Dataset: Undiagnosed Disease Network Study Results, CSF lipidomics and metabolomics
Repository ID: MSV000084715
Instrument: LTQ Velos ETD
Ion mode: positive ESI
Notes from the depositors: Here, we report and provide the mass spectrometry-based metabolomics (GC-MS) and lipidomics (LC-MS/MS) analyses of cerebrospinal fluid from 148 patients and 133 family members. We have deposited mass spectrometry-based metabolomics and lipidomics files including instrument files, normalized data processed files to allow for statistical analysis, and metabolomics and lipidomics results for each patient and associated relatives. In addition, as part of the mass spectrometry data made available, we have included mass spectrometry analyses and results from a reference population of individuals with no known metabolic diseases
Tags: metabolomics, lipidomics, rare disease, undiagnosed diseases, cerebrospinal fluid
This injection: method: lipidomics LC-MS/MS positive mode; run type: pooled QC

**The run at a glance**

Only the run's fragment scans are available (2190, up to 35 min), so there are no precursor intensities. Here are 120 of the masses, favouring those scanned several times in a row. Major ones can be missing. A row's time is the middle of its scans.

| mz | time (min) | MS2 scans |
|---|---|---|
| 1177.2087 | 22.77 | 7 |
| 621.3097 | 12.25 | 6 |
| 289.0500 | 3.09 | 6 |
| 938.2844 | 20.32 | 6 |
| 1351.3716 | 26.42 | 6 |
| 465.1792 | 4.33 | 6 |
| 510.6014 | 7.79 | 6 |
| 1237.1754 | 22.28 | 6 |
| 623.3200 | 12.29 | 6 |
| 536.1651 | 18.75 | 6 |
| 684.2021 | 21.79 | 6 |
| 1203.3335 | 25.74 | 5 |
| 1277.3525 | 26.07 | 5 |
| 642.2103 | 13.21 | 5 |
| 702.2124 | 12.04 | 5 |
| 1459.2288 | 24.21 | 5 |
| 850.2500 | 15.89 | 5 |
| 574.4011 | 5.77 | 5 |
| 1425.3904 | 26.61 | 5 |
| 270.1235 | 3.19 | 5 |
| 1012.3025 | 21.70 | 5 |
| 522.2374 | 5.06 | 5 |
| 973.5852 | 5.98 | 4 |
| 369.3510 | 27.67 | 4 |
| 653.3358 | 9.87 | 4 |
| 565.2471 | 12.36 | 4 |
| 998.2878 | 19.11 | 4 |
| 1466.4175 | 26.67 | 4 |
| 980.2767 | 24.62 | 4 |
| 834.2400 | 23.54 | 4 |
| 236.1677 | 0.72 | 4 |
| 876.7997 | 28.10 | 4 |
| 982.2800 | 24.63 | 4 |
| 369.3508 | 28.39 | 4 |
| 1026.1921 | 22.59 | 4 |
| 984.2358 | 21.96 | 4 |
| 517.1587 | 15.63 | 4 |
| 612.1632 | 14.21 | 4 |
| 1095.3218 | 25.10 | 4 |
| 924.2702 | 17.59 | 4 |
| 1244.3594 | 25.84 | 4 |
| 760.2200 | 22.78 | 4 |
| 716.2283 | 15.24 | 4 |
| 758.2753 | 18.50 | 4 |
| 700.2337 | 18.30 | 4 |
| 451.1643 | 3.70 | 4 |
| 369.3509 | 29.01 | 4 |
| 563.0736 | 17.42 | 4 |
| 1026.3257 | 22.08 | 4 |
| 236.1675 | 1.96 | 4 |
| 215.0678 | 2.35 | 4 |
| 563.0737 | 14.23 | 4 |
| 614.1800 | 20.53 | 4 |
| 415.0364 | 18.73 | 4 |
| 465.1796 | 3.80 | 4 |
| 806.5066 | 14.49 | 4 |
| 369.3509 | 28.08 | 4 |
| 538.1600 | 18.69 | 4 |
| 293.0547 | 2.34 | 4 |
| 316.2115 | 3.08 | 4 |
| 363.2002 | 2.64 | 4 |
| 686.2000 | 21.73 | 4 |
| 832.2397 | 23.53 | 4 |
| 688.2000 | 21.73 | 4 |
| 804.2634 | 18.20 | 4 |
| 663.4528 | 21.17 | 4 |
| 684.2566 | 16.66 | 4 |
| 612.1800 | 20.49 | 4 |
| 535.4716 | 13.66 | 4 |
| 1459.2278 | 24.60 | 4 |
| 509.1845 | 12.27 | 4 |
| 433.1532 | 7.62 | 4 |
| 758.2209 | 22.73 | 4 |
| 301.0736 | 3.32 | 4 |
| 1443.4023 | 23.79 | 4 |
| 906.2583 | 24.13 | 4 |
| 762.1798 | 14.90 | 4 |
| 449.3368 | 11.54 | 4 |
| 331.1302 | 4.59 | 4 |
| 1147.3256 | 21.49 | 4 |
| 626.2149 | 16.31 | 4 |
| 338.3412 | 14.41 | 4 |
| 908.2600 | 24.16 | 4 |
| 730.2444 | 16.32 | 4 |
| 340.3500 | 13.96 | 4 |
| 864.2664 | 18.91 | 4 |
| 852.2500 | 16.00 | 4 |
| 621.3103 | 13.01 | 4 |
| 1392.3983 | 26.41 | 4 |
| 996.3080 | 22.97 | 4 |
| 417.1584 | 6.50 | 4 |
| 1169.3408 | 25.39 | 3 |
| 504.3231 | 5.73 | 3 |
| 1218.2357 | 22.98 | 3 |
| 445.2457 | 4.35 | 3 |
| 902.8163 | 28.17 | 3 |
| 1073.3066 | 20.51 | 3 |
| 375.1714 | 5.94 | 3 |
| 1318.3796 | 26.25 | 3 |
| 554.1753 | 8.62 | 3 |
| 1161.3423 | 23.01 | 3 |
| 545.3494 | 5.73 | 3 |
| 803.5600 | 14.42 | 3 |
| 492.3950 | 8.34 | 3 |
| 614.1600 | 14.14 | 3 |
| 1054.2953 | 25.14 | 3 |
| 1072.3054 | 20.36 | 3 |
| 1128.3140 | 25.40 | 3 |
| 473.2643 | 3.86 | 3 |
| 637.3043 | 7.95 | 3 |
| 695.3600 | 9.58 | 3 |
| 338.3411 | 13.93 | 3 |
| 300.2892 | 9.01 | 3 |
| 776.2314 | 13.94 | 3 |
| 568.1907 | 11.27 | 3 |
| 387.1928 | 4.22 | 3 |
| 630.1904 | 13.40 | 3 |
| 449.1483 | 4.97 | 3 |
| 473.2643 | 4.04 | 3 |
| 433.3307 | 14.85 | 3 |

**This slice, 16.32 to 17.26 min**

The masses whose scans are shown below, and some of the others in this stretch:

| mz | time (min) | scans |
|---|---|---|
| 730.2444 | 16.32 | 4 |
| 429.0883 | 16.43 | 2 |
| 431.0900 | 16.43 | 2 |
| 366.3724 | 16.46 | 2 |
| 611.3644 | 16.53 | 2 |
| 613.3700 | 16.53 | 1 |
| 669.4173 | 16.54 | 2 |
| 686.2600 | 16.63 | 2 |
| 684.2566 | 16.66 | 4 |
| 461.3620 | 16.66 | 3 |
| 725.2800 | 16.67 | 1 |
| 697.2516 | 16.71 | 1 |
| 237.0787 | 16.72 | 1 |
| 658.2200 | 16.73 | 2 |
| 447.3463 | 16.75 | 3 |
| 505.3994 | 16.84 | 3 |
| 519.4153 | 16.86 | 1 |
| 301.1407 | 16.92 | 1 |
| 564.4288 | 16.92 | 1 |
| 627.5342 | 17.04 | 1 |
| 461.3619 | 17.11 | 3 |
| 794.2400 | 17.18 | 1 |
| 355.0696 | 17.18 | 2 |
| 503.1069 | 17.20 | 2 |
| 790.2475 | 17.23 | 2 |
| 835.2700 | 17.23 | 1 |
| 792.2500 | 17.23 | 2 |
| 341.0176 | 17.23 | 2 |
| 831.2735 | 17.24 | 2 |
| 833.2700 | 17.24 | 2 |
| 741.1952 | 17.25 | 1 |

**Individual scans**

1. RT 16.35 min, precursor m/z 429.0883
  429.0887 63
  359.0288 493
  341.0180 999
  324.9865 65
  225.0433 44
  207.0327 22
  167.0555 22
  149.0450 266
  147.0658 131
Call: Reads as siloxane background ion. Estimated probability 0.95.

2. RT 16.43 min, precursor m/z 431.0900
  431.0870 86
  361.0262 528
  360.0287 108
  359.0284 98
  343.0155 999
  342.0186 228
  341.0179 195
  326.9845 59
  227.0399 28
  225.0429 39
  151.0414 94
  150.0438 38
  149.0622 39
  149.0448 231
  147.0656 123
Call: By mass alone: 149.0448 C5H9O5+, 147.0656 C6H11O4+.

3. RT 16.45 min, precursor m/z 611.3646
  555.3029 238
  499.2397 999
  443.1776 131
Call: Tentative composition C40H52O3P+. Estimated probability 0.66. Class: Benzene and substituted derivatives.
Peaks: 443.1776: C28H28O3P+; 499.2397: C32H36O3P+; 555.3029: C36H44O3P+ (loss of C4H8)
Candidates for C40H51O3P [M+H]+, with the chance of each: 10% CC(C)(C)c1ccc(OP(Oc2ccc(-c3ccccc3)cc2)Oc2ccc(C(C)(C)C)cc2C(C)(C)C)c(C(C)(C)C)c1 (in silico); 90% something else

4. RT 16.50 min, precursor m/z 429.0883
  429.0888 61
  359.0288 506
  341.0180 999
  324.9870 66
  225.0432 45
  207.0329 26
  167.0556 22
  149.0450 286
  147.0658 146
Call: Reads as siloxane background ion. Estimated probability 0.95.

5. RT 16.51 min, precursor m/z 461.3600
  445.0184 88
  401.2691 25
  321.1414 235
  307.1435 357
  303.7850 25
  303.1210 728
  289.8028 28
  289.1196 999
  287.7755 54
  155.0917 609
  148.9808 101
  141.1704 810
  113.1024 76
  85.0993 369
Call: Tentative composition C29H49O4+. A better scan would help confirm this. Some main peaks are unassigned, so the spectrum may be mixed.

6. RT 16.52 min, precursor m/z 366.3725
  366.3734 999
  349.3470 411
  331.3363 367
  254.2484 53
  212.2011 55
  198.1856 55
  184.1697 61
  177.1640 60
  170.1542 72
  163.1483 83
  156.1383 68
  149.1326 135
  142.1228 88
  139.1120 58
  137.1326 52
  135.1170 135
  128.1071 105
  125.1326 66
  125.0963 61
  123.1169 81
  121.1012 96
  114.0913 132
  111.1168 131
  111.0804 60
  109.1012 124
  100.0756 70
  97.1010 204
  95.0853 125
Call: Likely formula C24H47NO ([M+H]+, ion C24H48NO+). Estimated probability 0.98. Class: Fatty Acyls.
Peaks: 95.0853: C7H11+; 97.1010: C7H13+; 100.0756: C5H10NO+; 109.1012: C8H13+; 111.0804: C7H11O+; 111.1168: C8H15+; 114.0913: C6H12NO+; 121.1012: C9H13+; 123.1169: C9H15+; 125.0963: C8H13O+; 125.1326: C9H17+; 128.1071: C7H14NO+; 135.1170: C10H15+; 137.1326: C10H17+; 139.1120: C9H15O+; 142.1228: C8H16NO+; 149.1326: C11H17+; 156.1383: C9H18NO+; 163.1483: C12H19+; 170.1542: C10H20NO+; 177.1640: C13H21+; 184.1697: C11H22NO+; 198.1856: C12H24NO+; 212.2011: C13H26NO+; 254.2484: C16H32NO+; 331.3363: C24H43+ (loss of H2O + NH3); 349.3470: C24H45O+ (loss of NH3); 366.3734: C24H48NO+ precursor

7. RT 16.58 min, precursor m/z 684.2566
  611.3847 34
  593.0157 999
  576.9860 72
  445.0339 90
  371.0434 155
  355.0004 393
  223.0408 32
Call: Reads as siloxane background ion. A better scan would help confirm this. Estimated probability 0.93.

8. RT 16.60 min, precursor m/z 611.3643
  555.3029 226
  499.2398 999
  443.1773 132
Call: Tentative composition C40H52O3P+. Estimated probability 0.66. Class: Benzene and substituted derivatives.
Peaks: 443.1773: C28H28O3P+; 499.2398: C32H36O3P+; 555.3029: C36H44O3P+ (loss of C4H8)
Candidates for C40H51O3P [M+H]+, with the chance of each: 10% CC(C)(C)c1ccc(OP(Oc2ccc(-c3ccccc3)cc2)Oc2ccc(C(C)(C)C)cc2C(C)(C)C)c(C(C)(C)C)c1 (in silico); 90% something else

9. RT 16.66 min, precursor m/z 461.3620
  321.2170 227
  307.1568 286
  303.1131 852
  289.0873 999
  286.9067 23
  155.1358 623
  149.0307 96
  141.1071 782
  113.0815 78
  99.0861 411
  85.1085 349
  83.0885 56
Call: Tentative composition C29H49O4+. A better scan would help confirm this. Some main peaks are unassigned, so the spectrum may be mixed.

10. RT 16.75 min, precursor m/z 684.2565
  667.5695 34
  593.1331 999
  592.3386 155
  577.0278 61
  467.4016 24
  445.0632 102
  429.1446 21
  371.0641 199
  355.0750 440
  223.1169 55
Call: Reads as siloxane background ion. A better scan would help confirm this. Estimated probability 0.93.

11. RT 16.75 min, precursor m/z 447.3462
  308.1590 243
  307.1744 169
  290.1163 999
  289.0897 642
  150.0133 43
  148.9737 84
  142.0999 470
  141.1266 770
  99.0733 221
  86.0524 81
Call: Tentative composition C28H47O4+. A better scan would help confirm this. Some main peaks are unassigned, so the spectrum may be mixed.

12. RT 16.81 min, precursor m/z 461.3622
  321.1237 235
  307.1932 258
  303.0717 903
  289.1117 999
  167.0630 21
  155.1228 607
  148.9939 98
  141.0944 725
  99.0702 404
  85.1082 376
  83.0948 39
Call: The ion is C29H49O4+. A better scan would help confirm this. Some main peaks are unassigned, so the spectrum may be mixed.

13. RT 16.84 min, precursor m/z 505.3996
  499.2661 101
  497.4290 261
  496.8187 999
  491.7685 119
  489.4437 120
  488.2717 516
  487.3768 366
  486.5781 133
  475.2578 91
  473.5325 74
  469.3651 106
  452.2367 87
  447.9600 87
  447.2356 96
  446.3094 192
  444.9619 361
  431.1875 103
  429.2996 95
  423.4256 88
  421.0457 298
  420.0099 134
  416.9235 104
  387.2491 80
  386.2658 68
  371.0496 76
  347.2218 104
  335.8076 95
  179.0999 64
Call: Tentative composition C30H53N2O4+. A better scan would help confirm this. Some main peaks are unassigned, so the spectrum may be mixed.

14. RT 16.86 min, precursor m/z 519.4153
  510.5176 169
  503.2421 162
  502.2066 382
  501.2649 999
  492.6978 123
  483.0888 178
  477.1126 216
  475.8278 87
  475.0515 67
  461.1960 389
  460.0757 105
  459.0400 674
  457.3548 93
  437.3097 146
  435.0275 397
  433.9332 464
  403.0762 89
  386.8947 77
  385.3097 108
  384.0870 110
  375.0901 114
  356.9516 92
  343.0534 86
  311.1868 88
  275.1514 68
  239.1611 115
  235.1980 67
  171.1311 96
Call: Tentative composition C31H55N2O4+. A better scan would help confirm this. Some main peaks are unassigned, so the spectrum may be mixed.

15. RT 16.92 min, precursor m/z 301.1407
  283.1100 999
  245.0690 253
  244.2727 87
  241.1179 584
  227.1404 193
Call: Tentative composition C16H22NaO4+.

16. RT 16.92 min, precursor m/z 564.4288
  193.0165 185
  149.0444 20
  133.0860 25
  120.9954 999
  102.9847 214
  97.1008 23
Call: Likely formula C30H58O6S ([M+NH4]+, ion C30H62NO6S+). Estimated probability 0.83.
Peaks: 102.9847: C3H3O2S+; 120.9954: C3H5O3S+; 193.0165: C6H9O5S+
Candidates for C30H58O6S [M+NH4]+, with the chance of each: 46% Propanoic acid, 3,3'-sulfonylbis-, didodecyl ester, CCCCCCCCCCCCOC(=O)CCS(=O)(=O)CCC(=O)OCCCCCCCCCCCC; 54% something else

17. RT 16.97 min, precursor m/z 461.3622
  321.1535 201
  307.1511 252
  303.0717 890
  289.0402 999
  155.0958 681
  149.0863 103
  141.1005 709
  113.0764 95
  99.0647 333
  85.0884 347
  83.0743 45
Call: Tentative composition C29H49O4+. A better scan would help confirm this. Some main peaks are unassigned, so the spectrum may be mixed.

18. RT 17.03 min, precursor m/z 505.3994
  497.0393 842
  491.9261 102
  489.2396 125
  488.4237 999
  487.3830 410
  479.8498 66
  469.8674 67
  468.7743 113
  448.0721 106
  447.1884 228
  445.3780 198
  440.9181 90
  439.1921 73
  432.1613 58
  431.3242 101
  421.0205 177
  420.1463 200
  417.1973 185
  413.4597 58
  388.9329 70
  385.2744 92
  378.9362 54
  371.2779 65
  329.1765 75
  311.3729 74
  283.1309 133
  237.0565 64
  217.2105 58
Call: Tentative composition C30H53N2O4+. A better scan would help confirm this. Some main peaks are unassigned, so the spectrum may be mixed.

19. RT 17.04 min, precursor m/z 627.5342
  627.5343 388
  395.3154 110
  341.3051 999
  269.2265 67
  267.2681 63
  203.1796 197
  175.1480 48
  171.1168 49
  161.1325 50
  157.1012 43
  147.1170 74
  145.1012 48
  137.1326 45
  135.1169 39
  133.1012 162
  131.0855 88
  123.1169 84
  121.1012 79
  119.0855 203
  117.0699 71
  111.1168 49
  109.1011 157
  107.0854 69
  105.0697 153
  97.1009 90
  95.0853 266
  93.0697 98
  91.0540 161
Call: Tentative composition C41H71O4+.
Peaks: 91.0540: C7H7+; 93.0697: C7H9+; 95.0853: C7H11+; 97.1009: C7H13+; 105.0697: C8H9+; 107.0854: C8H11+; 109.1011: C8H13+; 111.1168: C8H15+; 117.0699: C9H9+; 119.0855: C9H11+; 121.1012: C9H13+; 123.1169: C9H15+; 131.0855: C10H11+; 133.1012: C10H13+; 137.1326: C10H17+; 145.1012: C11H13+; 147.1170: C11H15+; 157.1012: C12H13+; 161.1325: C12H17+; 171.1168: C13H15+; 175.1480: C13H19+; 203.1796: C15H23+; 267.2681: C18H35O+; 269.2265: C20H29+; 341.3051: C21H41O3+; 395.3154: C24H43O4+; 627.5343: C41H71O4+ precursor

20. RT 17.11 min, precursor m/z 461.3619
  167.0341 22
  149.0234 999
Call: Likely formula C29H48O4 ([M+H]+, ion C29H49O4+). Estimated probability 0.97. Class: Benzene and substituted derivatives.
Peaks: 149.0234: C8H5O3+
Candidates for C29H48O4 [M+H]+, with the chance of each: 25% 1-O-decyl 2-O-undecyl benzene-1,2-dicarboxylate, CCCCCCCCCCCOC(=O)c1ccccc1C(=O)OCCCCCCCCCC; 4% CCCCCCCCCCCCCCOC(=O)c1ccccc1C(=O)OC(C(C)C)C(C)C; 3% 2-O-heptan-2-yl 1-O-tetradecyl benzene-1,2-dicarboxylate, CCCCCCCCCCCCCCOC(=O)c1ccccc1C(=O)OC(C)CCCCC; 3% 1-O-decyl 2-O-(9-methyldecyl) benzene-1,2-dicarboxylate, CCCCCCCCCCOC(=O)c1ccccc1C(=O)OCCCCCCCCC(C)C; 65% something else

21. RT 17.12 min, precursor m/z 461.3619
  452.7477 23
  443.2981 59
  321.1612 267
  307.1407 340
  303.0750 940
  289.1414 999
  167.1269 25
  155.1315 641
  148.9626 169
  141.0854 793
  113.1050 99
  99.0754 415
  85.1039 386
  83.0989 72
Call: The ion is C29H49O4+. A better scan would help confirm this. Some main peaks are unassigned, so the spectrum may be mixed.

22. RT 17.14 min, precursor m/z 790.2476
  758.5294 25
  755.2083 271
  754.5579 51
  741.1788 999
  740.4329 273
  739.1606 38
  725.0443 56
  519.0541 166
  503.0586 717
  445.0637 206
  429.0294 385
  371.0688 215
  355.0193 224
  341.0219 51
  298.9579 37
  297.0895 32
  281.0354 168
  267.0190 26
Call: Reads as siloxane background ion. A better scan would help confirm this. Estimated probability 0.93.

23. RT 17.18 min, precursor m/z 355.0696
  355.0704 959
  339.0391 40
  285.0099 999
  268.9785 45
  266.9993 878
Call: Reads as siloxane background ion. Estimated probability 0.95.

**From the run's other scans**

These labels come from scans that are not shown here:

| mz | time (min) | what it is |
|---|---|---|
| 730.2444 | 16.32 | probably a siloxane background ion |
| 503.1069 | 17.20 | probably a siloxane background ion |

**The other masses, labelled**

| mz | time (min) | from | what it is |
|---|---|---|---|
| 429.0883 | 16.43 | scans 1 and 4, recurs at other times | probably a siloxane background ion (perhaps background, or a peak's tail) |
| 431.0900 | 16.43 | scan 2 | no label |
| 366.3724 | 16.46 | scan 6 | probably C24H47NO [M+H]+ |
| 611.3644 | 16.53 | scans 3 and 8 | tentatively C40H52O3P+ |
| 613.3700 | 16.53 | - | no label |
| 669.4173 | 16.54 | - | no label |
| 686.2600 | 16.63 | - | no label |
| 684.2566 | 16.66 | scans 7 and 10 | probably a siloxane background ion |
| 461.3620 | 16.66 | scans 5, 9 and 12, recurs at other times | tentatively C29H49O4+ (the spectrum may be mixed) (perhaps background, or a peak's tail) |
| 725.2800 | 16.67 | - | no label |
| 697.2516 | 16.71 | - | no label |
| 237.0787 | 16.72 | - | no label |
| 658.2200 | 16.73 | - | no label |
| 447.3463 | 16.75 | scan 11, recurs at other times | tentatively C28H47O4+ (the spectrum may be mixed) (perhaps background, or a peak's tail) |
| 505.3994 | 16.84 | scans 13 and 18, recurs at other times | tentatively C30H53N2O4+ (the spectrum may be mixed) (perhaps background, or a peak's tail) |
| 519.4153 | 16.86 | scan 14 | tentatively C31H55N2O4+ (the spectrum may be mixed) |
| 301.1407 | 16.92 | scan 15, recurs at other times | tentatively C16H22NaO4+ (perhaps background, or a peak's tail) |
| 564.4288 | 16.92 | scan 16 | probably C30H58O6S [M+NH4]+ |
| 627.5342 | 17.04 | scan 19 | tentatively C41H71O4+ |
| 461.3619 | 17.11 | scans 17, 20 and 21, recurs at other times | probably C29H48O4 [M+H]+ (perhaps background, or a peak's tail) |
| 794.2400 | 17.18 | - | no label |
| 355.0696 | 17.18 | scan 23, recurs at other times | probably a siloxane background ion (perhaps background, or a peak's tail) |
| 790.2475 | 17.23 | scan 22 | probably a siloxane background ion |
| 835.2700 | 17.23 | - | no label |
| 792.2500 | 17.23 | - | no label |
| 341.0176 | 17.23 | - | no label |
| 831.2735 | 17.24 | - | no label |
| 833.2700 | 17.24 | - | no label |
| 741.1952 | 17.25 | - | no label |